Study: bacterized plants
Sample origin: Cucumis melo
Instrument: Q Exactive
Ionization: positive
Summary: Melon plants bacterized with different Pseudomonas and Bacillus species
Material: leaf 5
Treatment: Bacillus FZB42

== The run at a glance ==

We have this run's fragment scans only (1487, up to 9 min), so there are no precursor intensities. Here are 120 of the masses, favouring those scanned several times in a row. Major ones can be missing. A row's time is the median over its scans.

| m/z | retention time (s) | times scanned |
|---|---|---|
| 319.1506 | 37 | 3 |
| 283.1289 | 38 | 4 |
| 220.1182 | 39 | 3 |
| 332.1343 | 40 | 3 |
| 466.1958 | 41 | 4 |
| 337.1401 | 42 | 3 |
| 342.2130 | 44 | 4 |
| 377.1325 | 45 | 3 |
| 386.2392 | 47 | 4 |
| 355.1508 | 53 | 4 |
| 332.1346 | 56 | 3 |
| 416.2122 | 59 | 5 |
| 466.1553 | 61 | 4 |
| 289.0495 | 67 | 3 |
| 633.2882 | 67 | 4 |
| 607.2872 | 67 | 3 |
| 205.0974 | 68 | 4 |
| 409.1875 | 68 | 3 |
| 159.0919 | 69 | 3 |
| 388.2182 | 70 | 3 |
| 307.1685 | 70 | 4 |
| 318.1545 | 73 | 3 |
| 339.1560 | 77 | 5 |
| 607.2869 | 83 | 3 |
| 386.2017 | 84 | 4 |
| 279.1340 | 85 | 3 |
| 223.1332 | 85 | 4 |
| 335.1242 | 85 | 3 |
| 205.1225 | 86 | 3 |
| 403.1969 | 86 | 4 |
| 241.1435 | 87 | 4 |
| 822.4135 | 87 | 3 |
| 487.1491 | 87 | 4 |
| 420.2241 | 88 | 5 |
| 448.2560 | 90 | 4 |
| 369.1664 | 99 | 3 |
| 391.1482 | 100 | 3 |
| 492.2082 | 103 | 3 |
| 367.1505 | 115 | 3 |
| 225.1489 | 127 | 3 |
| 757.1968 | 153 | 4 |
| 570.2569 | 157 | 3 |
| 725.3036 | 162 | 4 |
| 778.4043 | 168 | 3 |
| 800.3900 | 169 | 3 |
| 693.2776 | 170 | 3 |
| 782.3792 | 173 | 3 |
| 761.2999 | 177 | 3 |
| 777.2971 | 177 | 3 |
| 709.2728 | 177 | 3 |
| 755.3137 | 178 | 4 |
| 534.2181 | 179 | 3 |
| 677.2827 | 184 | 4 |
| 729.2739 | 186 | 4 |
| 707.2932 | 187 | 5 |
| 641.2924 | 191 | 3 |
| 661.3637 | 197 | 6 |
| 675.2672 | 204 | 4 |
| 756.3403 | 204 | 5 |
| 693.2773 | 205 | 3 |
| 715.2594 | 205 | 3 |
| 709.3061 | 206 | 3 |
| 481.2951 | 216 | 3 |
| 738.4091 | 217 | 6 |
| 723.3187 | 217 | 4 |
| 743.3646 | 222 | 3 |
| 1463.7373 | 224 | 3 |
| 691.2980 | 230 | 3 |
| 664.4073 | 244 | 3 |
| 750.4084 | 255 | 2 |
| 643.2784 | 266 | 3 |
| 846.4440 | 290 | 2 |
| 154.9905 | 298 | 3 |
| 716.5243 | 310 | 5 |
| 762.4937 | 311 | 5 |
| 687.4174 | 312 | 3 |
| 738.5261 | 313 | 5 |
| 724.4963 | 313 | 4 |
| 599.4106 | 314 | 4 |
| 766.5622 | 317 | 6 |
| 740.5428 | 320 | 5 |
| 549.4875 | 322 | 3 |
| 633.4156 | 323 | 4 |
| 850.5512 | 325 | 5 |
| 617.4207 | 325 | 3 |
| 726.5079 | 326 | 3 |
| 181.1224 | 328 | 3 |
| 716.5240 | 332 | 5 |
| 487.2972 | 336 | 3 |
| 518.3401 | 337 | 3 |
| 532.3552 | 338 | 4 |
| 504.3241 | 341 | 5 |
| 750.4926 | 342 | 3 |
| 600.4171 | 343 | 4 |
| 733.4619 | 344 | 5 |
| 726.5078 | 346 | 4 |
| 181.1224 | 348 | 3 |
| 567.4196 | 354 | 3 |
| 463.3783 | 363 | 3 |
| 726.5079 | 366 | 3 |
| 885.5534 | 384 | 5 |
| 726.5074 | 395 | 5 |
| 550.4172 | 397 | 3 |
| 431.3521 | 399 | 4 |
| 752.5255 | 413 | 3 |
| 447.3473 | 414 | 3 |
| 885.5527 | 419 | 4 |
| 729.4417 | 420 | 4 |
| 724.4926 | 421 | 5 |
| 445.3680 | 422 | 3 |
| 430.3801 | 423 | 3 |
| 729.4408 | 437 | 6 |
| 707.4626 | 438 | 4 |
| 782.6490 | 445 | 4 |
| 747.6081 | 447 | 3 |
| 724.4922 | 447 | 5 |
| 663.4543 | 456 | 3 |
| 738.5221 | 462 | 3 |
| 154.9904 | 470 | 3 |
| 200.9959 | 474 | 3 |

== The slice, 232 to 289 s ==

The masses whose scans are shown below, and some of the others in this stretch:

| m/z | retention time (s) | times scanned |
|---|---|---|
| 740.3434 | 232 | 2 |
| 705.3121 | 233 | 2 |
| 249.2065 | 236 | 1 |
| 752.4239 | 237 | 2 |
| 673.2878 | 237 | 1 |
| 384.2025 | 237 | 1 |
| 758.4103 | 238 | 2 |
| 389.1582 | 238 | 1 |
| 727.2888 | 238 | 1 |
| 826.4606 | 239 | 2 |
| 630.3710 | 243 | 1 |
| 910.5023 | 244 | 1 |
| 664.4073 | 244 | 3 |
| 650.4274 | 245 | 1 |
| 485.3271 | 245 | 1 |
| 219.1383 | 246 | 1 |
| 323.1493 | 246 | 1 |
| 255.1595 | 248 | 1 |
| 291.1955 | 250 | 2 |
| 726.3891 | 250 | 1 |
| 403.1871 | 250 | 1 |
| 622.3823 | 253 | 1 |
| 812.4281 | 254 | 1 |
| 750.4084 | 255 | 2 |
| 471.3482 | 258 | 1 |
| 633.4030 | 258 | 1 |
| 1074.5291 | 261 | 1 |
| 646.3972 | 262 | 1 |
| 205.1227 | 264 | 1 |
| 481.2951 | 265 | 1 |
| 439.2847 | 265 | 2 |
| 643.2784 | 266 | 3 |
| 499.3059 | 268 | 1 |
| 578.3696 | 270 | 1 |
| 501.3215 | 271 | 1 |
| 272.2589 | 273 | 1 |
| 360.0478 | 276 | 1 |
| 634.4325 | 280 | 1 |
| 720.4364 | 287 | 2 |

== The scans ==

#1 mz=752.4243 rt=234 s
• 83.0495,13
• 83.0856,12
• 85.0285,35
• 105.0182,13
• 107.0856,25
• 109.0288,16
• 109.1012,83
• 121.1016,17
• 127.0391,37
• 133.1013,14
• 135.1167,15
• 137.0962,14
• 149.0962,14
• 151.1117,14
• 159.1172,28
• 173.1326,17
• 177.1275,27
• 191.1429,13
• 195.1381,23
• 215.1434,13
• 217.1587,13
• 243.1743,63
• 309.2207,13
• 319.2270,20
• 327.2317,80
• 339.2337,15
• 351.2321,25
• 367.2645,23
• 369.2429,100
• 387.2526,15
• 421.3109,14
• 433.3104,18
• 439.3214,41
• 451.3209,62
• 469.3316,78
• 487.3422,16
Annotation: C39H62NO13+; most likely C39H58O13 as [M+NH4]+. No structure assigned. This scan alone may not settle the call. Estimated probability 0.74.
Annotated peaks:
83.0495 C5H7O+
83.0856 C6H11+
85.0285 C4H5O2+
105.0182 C3H5O4+
107.0856 C8H11+
109.0288 C6H5O2+
109.1012 C8H13+
121.1016 C9H13+
127.0391 C6H7O3+
133.1013 C10H13+
135.1167 C10H15+
137.0962 C9H13O+
149.0962 C10H13O+
151.1117 C10H15O+
159.1172 C12H15+
173.1326 C13H17+
177.1275 C12H17O+
191.1429 C13H19O+
195.1381 C12H19O2+
215.1434 C15H19O+
217.1587 C15H21O+
243.1743 C17H23O+
309.2207 C22H29O+
319.2270 C20H31O3+
327.2317 C22H31O2+
351.2321 C24H31O2+
367.2645 C25H35O2+
369.2429 C24H33O3+
387.2526 C24H35O4+
421.3109 C29H41O2+
433.3104 C30H41O2+
439.3214 C29H43O3+
451.3209 C30H43O3+
469.3316 C30H45O4+
487.3422 C30H47O5+

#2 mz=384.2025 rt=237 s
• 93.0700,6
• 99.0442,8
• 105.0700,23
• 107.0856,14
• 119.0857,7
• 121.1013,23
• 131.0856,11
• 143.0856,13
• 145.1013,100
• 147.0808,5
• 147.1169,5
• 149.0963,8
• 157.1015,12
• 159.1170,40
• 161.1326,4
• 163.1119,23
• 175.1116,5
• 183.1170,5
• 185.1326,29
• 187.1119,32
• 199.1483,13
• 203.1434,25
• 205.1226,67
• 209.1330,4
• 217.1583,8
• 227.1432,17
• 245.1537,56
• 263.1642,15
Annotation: C19H30NO7+; most likely C19H26O7 as [M+NH4]+. No structure assigned. Estimated probability 0.98.
Annotated peaks:
93.0700 C7H9+
99.0442 C5H7O2+
105.0700 C8H9+
107.0856 C8H11+
119.0857 C9H11+
121.1013 C9H13+
131.0856 C10H11+
143.0856 C11H11+
145.1013 C11H13+
147.0808 C10H11O+
147.1169 C11H15+
149.0963 C10H13O+
157.1015 C12H13+
159.1170 C12H15+
161.1326 C12H17+
163.1119 C11H15O+
175.1116 C12H15O+
183.1170 C14H15+
185.1326 C14H17+
187.1119 C13H15O+
199.1483 C15H19+
203.1434 C14H19O+
205.1226 C13H17O2+
209.1330 C16H17+
217.1583 C15H21O+
227.1432 C16H19O+
245.1537 C16H21O2+
263.1642 C16H23O3+

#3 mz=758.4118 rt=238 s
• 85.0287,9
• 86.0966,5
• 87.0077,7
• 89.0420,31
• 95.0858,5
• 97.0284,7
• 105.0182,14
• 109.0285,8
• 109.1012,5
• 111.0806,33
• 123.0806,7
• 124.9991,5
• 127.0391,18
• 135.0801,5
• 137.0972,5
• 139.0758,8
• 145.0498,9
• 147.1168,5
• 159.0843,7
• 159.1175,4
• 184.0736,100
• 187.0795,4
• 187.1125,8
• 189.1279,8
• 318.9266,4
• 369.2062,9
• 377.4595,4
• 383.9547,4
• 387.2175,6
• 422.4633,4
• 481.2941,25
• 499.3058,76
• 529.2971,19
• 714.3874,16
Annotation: Small ions: 145.0498 C6H9O4+, 139.0758 C8H11O2+, 135.0801 C9H11O+, 127.0391 C6H7O3+, 123.0806 C8H11O+, 111.0806 C7H11O+, 109.1012 C8H13+, 109.0285 C6H5O2+, 105.0182 C3H5O4+, 97.0284 C5H5O2+, 95.0858 C7H11+, 87.0077 C3H3O3+, 86.0966 C5H12N+, 85.0287 C4H5O2+. No formula scored well. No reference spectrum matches.

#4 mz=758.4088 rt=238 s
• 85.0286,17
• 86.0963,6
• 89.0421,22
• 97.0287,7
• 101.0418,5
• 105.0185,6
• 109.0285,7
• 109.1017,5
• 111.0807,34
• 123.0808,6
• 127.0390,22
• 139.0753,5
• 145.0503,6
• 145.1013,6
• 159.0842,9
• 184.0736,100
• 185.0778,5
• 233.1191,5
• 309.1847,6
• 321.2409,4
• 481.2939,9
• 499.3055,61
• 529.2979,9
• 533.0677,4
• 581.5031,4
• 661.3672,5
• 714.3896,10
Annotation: Small ions: 145.1013 C11H13+, 127.0390 C6H7O3+, 123.0808 C8H11O+, 111.0807 C7H11O+, 109.0285 C6H5O2+, 105.0185 C3H5O4+, 97.0287 C5H5O2+, 86.0963 C5H12N+, 85.0286 C4H5O2+. No formula scored well. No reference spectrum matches.

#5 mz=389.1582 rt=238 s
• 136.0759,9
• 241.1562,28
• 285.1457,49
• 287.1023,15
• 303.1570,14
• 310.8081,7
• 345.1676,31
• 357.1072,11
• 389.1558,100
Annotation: Elutes with scan 2, and the two masses fit one molecule, C19H26O7, as [M+NH4]+ there and [M+Na]+ here. That would make the ion C19H26NaO7+.
Annotated peaks:
241.1562 C15H22NaO+
285.1457 C16H22NaO3+
303.1570 C16H24NaO4+
345.1676 C18H26NaO5+
389.1558 C19H26NaO7+ (precursor)

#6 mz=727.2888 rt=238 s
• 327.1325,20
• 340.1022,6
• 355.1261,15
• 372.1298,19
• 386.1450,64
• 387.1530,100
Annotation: Tentative formulas, best first: C28H47N4O18+, score 0.10. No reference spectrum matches.

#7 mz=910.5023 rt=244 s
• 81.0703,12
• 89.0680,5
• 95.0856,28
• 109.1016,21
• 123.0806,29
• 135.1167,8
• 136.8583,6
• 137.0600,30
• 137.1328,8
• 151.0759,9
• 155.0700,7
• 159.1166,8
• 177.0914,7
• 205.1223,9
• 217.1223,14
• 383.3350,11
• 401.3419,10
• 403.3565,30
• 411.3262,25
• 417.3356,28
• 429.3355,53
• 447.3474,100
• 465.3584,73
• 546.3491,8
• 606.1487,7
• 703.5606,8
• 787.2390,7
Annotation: Small ions: 159.1166 C12H15+, 155.0700 C8H11O3+, 151.0759 C9H11O2+, 137.1328 C10H17+, 137.0600 C8H9O2+, 135.1167 C10H15+, 123.0806 C8H11O+, 109.1016 C8H13+, 95.0856 C7H11+, 81.0703 C6H9+. No formula scored well. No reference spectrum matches.

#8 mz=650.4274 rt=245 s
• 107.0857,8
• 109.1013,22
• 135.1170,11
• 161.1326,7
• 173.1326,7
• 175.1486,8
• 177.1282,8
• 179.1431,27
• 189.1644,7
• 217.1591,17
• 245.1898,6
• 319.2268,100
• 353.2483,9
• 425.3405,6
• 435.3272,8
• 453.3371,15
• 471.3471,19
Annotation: C36H60NO9+; most likely C36H56O9 as [M+NH4]+. No structure assigned. Estimated probability 0.81.
Annotated peaks:
107.0857 C8H11+
109.1013 C8H13+
135.1170 C10H15+
161.1326 C12H17+
173.1326 C13H17+
175.1486 C13H19+
177.1282 C12H17O+
179.1431 C12H19O+
189.1644 C14H21+
217.1591 C15H21O+
245.1898 C17H25O+
319.2268 C20H31O3+
353.2483 C24H33O2+
425.3405 C29H45O2+
453.3371 C30H45O3+
471.3471 C30H47O4+
Possible structures for C36H56O9 [M+NH4]+ (probability):
14% CC(C)=CC1CC(C)(O)C2C(CC3(C)C4CC=C5C(CCC(OC6OC(CO)C(O)C(O)C6O)C5(C)C)C4(C)C(=O)CC23C)O1 (in silico)
86% none of these

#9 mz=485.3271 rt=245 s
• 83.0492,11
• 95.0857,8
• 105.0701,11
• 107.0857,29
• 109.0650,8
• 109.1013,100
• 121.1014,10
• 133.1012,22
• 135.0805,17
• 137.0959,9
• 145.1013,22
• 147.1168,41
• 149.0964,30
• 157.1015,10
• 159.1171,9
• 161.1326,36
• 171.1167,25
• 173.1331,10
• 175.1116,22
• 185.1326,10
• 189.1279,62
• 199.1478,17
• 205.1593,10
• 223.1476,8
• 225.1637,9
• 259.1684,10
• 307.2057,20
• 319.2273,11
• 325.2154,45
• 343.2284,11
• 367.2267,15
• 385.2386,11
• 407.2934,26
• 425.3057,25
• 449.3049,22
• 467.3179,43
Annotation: Composition C30H45O5+; not identified further. Estimated probability 1.00. Class: Steroids and steroid derivatives.
Annotated peaks:
83.0492 C5H7O+
95.0857 C7H11+
105.0701 C8H9+
107.0857 C8H11+
109.0650 C7H9O+
109.1013 C8H13+
121.1014 C9H13+
133.1012 C10H13+
135.0805 C9H11O+
137.0959 C9H13O+
145.1013 C11H13+
147.1168 C11H15+
149.0964 C10H13O+
157.1015 C12H13+
159.1171 C12H15+
161.1326 C12H17+
171.1167 C13H15+
173.1331 C13H17+
175.1116 C12H15O+
185.1326 C14H17+
189.1279 C13H17O+
199.1478 C15H19+
205.1593 C14H21O+
223.1476 C17H19+
225.1637 C17H21+
307.2057 C22H27O+
319.2273 C20H31O3+
325.2154 C22H29O2+
367.2267 C24H31O3+
385.2386 C24H33O4+
407.2934 C28H39O2+
425.3057 C28H41O3+
449.3049 C30H41O3+

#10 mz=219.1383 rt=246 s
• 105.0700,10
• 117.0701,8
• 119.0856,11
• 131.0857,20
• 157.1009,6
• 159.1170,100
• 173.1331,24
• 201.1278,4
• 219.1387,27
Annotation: Tentative composition C14H19O2+. May be an in-source fragment. Estimated probability 0.86.
Annotated peaks:
105.0700 C8H9+
117.0701 C9H9+
119.0856 C9H11+
131.0857 C10H11+
157.1009 C12H13+
159.1170 C12H15+
173.1331 C13H17+
201.1278 C14H17O+
219.1387 C14H19O2+ (precursor)

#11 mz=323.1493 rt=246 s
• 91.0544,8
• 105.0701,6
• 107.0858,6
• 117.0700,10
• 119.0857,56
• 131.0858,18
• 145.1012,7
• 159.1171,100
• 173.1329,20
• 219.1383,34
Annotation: C17H23O6+; most likely C17H22O6 as [M+H]+. No structure assigned. Estimated probability 0.77.
Annotated peaks:
91.0544 C7H7+
105.0701 C8H9+
107.0858 C8H11+
117.0700 C9H9+
119.0857 C9H11+
131.0858 C10H11+
145.1012 C11H13+
159.1171 C12H15+
173.1329 C13H17+
219.1383 C14H19O2+

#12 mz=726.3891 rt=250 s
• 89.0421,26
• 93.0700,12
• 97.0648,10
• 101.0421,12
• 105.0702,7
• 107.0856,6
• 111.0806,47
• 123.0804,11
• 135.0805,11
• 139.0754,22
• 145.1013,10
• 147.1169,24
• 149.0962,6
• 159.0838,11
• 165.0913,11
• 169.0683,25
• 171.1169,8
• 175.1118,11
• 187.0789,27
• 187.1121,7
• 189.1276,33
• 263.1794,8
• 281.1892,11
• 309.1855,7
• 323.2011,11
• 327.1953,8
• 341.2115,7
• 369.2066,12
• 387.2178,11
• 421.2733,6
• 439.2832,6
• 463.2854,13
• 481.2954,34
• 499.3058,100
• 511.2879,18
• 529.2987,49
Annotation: Small ions: 171.1169 C13H15+, 165.0913 C10H13O2+, 149.0962 C10H13O+, 147.1169 C11H15+, 145.1013 C11H13+, 135.0805 C9H11O+, 123.0804 C8H11O+, 111.0806 C7H11O+, 107.0856 C8H11+, 105.0702 C8H9+, 97.0648 C6H9O+, 93.0700 C7H9+. Tentative formulas, best first: C37H60NO11S+, score 0.25. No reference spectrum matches.

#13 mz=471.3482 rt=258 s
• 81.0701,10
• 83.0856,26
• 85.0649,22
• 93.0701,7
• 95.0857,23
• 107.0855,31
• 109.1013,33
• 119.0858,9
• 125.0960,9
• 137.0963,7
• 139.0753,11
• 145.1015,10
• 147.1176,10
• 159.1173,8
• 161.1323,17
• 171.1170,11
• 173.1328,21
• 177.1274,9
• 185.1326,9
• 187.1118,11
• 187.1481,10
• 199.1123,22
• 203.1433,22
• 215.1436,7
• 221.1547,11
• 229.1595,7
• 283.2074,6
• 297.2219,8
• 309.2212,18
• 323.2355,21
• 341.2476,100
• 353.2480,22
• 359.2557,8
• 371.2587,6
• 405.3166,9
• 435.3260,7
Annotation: Tentative composition C30H47O4+. Estimated probability 0.86.
Annotated peaks:
81.0701 C6H9+
83.0856 C6H11+
85.0649 C5H9O+
93.0701 C7H9+
95.0857 C7H11+
107.0855 C8H11+
109.1013 C8H13+
119.0858 C9H11+
125.0960 C8H13O+
137.0963 C9H13O+
139.0753 C8H11O2+
145.1015 C11H13+
147.1176 C11H15+
159.1173 C12H15+
161.1323 C12H17+
171.1170 C13H15+
173.1328 C13H17+
177.1274 C12H17O+
185.1326 C14H17+
187.1118 C13H15O+
187.1481 C14H19+
199.1123 C14H15O+
203.1433 C14H19O+
215.1436 C15H19O+
221.1547 C14H21O2+
229.1595 C16H21O+
297.2219 C21H29O+
309.2212 C22H29O+
341.2476 C23H33O2+
353.2480 C24H33O2+
371.2587 C24H35O3+
405.3166 C29H41O+
435.3260 C30H43O2+

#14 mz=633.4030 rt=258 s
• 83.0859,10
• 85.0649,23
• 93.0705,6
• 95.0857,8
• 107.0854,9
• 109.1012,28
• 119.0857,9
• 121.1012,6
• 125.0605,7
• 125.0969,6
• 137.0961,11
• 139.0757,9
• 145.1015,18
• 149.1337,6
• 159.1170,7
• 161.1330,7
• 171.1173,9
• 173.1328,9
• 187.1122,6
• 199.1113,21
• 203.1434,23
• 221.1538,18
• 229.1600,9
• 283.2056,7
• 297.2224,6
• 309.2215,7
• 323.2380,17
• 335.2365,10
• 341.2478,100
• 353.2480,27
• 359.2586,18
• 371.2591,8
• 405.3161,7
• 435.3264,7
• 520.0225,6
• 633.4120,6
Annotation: Small ions: 173.1328 C13H17+, 171.1173 C13H15+, 161.1330 C12H17+, 159.1170 C12H15+, 145.1015 C11H13+, 139.0757 C8H11O2+, 137.0961 C9H13O+, 121.1012 C9H13+, 119.0857 C9H11+, 109.1012 C8H13+, 107.0854 C8H11+, 95.0857 C7H11+, 85.0649 C5H9O+, 83.0859 C6H11+. No formula scored well. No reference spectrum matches.

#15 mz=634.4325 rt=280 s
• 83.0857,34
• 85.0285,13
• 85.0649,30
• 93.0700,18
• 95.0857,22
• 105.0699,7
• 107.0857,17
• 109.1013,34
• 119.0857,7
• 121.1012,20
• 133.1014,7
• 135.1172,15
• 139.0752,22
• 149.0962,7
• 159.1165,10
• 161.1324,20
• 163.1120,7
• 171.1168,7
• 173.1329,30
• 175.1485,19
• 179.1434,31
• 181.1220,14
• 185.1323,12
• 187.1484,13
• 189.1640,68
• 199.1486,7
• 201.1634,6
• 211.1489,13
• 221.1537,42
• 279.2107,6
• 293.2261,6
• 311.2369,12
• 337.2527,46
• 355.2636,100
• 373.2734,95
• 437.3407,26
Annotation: Composition C36H60NO8+; not identified further. Estimated probability 0.91.
Annotated peaks:
83.0857 C6H11+
85.0285 C4H5O2+
85.0649 C5H9O+
93.0700 C7H9+
95.0857 C7H11+
105.0699 C8H9+
107.0857 C8H11+
109.1013 C8H13+
119.0857 C9H11+
121.1012 C9H13+
133.1014 C10H13+
135.1172 C10H15+
139.0752 C8H11O2+
149.0962 C10H13O+
159.1165 C12H15+
161.1324 C12H17+
163.1120 C11H15O+
171.1168 C13H15+
173.1329 C13H17+
175.1485 C13H19+
179.1434 C12H19O+
181.1220 C11H17O2+
185.1323 C14H17+
187.1484 C14H19+
189.1640 C14H21+
199.1486 C15H19+
201.1634 C15H21+
211.1489 C16H19+
221.1537 C14H21O2+
279.2107 C21H27+
293.2261 C22H29+
311.2369 C22H31O+
337.2527 C24H33O+
355.2636 C24H35O2+
373.2734 C24H37O3+
437.3407 C30H45O2+

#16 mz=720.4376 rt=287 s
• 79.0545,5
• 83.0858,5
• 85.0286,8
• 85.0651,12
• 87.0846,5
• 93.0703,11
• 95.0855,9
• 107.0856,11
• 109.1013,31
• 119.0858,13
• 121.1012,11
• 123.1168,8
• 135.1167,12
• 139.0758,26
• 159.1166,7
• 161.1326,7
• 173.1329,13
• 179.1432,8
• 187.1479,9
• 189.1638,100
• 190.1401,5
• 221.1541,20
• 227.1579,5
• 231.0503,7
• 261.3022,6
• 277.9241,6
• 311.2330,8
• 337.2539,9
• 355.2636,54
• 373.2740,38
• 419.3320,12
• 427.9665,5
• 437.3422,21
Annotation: Small ions: 173.1329 C13H17+, 161.1326 C12H17+, 159.1166 C12H15+, 139.0758 C8H11O2+, 135.1167 C10H15+, 123.1168 C9H15+, 121.1012 C9H13+, 119.0858 C9H11+, 109.1013 C8H13+, 107.0856 C8H11+, 95.0855 C7H11+, 93.0703 C7H9+, 85.0651 C5H9O+, 85.0286 C4H5O2+, 83.0858 C6H11+, 79.0545 C6H7+. Tentative formulas, best first: C45H58N3O5+, score 0.14. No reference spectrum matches.

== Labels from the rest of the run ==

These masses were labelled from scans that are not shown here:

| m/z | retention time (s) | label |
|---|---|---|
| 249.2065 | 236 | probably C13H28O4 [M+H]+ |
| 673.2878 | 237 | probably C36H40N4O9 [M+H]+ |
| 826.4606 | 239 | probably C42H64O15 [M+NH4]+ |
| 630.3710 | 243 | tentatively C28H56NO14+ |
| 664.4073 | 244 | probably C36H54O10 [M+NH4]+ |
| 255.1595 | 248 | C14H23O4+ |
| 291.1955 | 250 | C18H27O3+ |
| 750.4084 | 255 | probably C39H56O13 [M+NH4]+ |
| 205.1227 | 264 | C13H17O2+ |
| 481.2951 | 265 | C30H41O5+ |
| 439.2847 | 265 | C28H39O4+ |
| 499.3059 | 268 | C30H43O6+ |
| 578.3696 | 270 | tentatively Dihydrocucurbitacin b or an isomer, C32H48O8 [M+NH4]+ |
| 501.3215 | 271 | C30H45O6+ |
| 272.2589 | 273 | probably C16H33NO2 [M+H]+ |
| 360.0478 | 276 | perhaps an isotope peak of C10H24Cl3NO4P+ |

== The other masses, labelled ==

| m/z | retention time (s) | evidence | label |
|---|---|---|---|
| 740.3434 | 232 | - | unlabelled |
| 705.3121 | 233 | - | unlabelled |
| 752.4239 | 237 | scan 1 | probably C39H58O13 [M+NH4]+ |
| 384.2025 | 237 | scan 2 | probably C19H26O7 [M+NH4]+ |
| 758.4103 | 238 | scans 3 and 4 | unlabelled |
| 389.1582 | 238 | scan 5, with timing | probably [M+Na]+ of the molecule that gives 384.2025 (C19H26O7) |
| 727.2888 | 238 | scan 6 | unlabelled |
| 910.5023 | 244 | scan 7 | unlabelled |
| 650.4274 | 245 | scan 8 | probably C36H56O9 [M+NH4]+ |
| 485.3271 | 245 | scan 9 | C30H45O5+ |
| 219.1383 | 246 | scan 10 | tentatively C14H19O2+ |
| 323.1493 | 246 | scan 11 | probably C17H22O6 [M+H]+ |
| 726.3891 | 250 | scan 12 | unlabelled |
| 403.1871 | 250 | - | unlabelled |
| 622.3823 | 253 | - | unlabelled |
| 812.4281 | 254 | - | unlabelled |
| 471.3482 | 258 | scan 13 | tentatively C30H47O4+ |
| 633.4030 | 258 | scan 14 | unlabelled |
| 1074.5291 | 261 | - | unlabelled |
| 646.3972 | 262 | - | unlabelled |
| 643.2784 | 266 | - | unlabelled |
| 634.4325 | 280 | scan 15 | C36H60NO8+ |
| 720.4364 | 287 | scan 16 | unlabelled |

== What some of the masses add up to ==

- At 237 s, 2 masses probably come from one molecule, C19H26O7: 384.2025 [M+NH4]+ and 389.1582 [M+Na]+.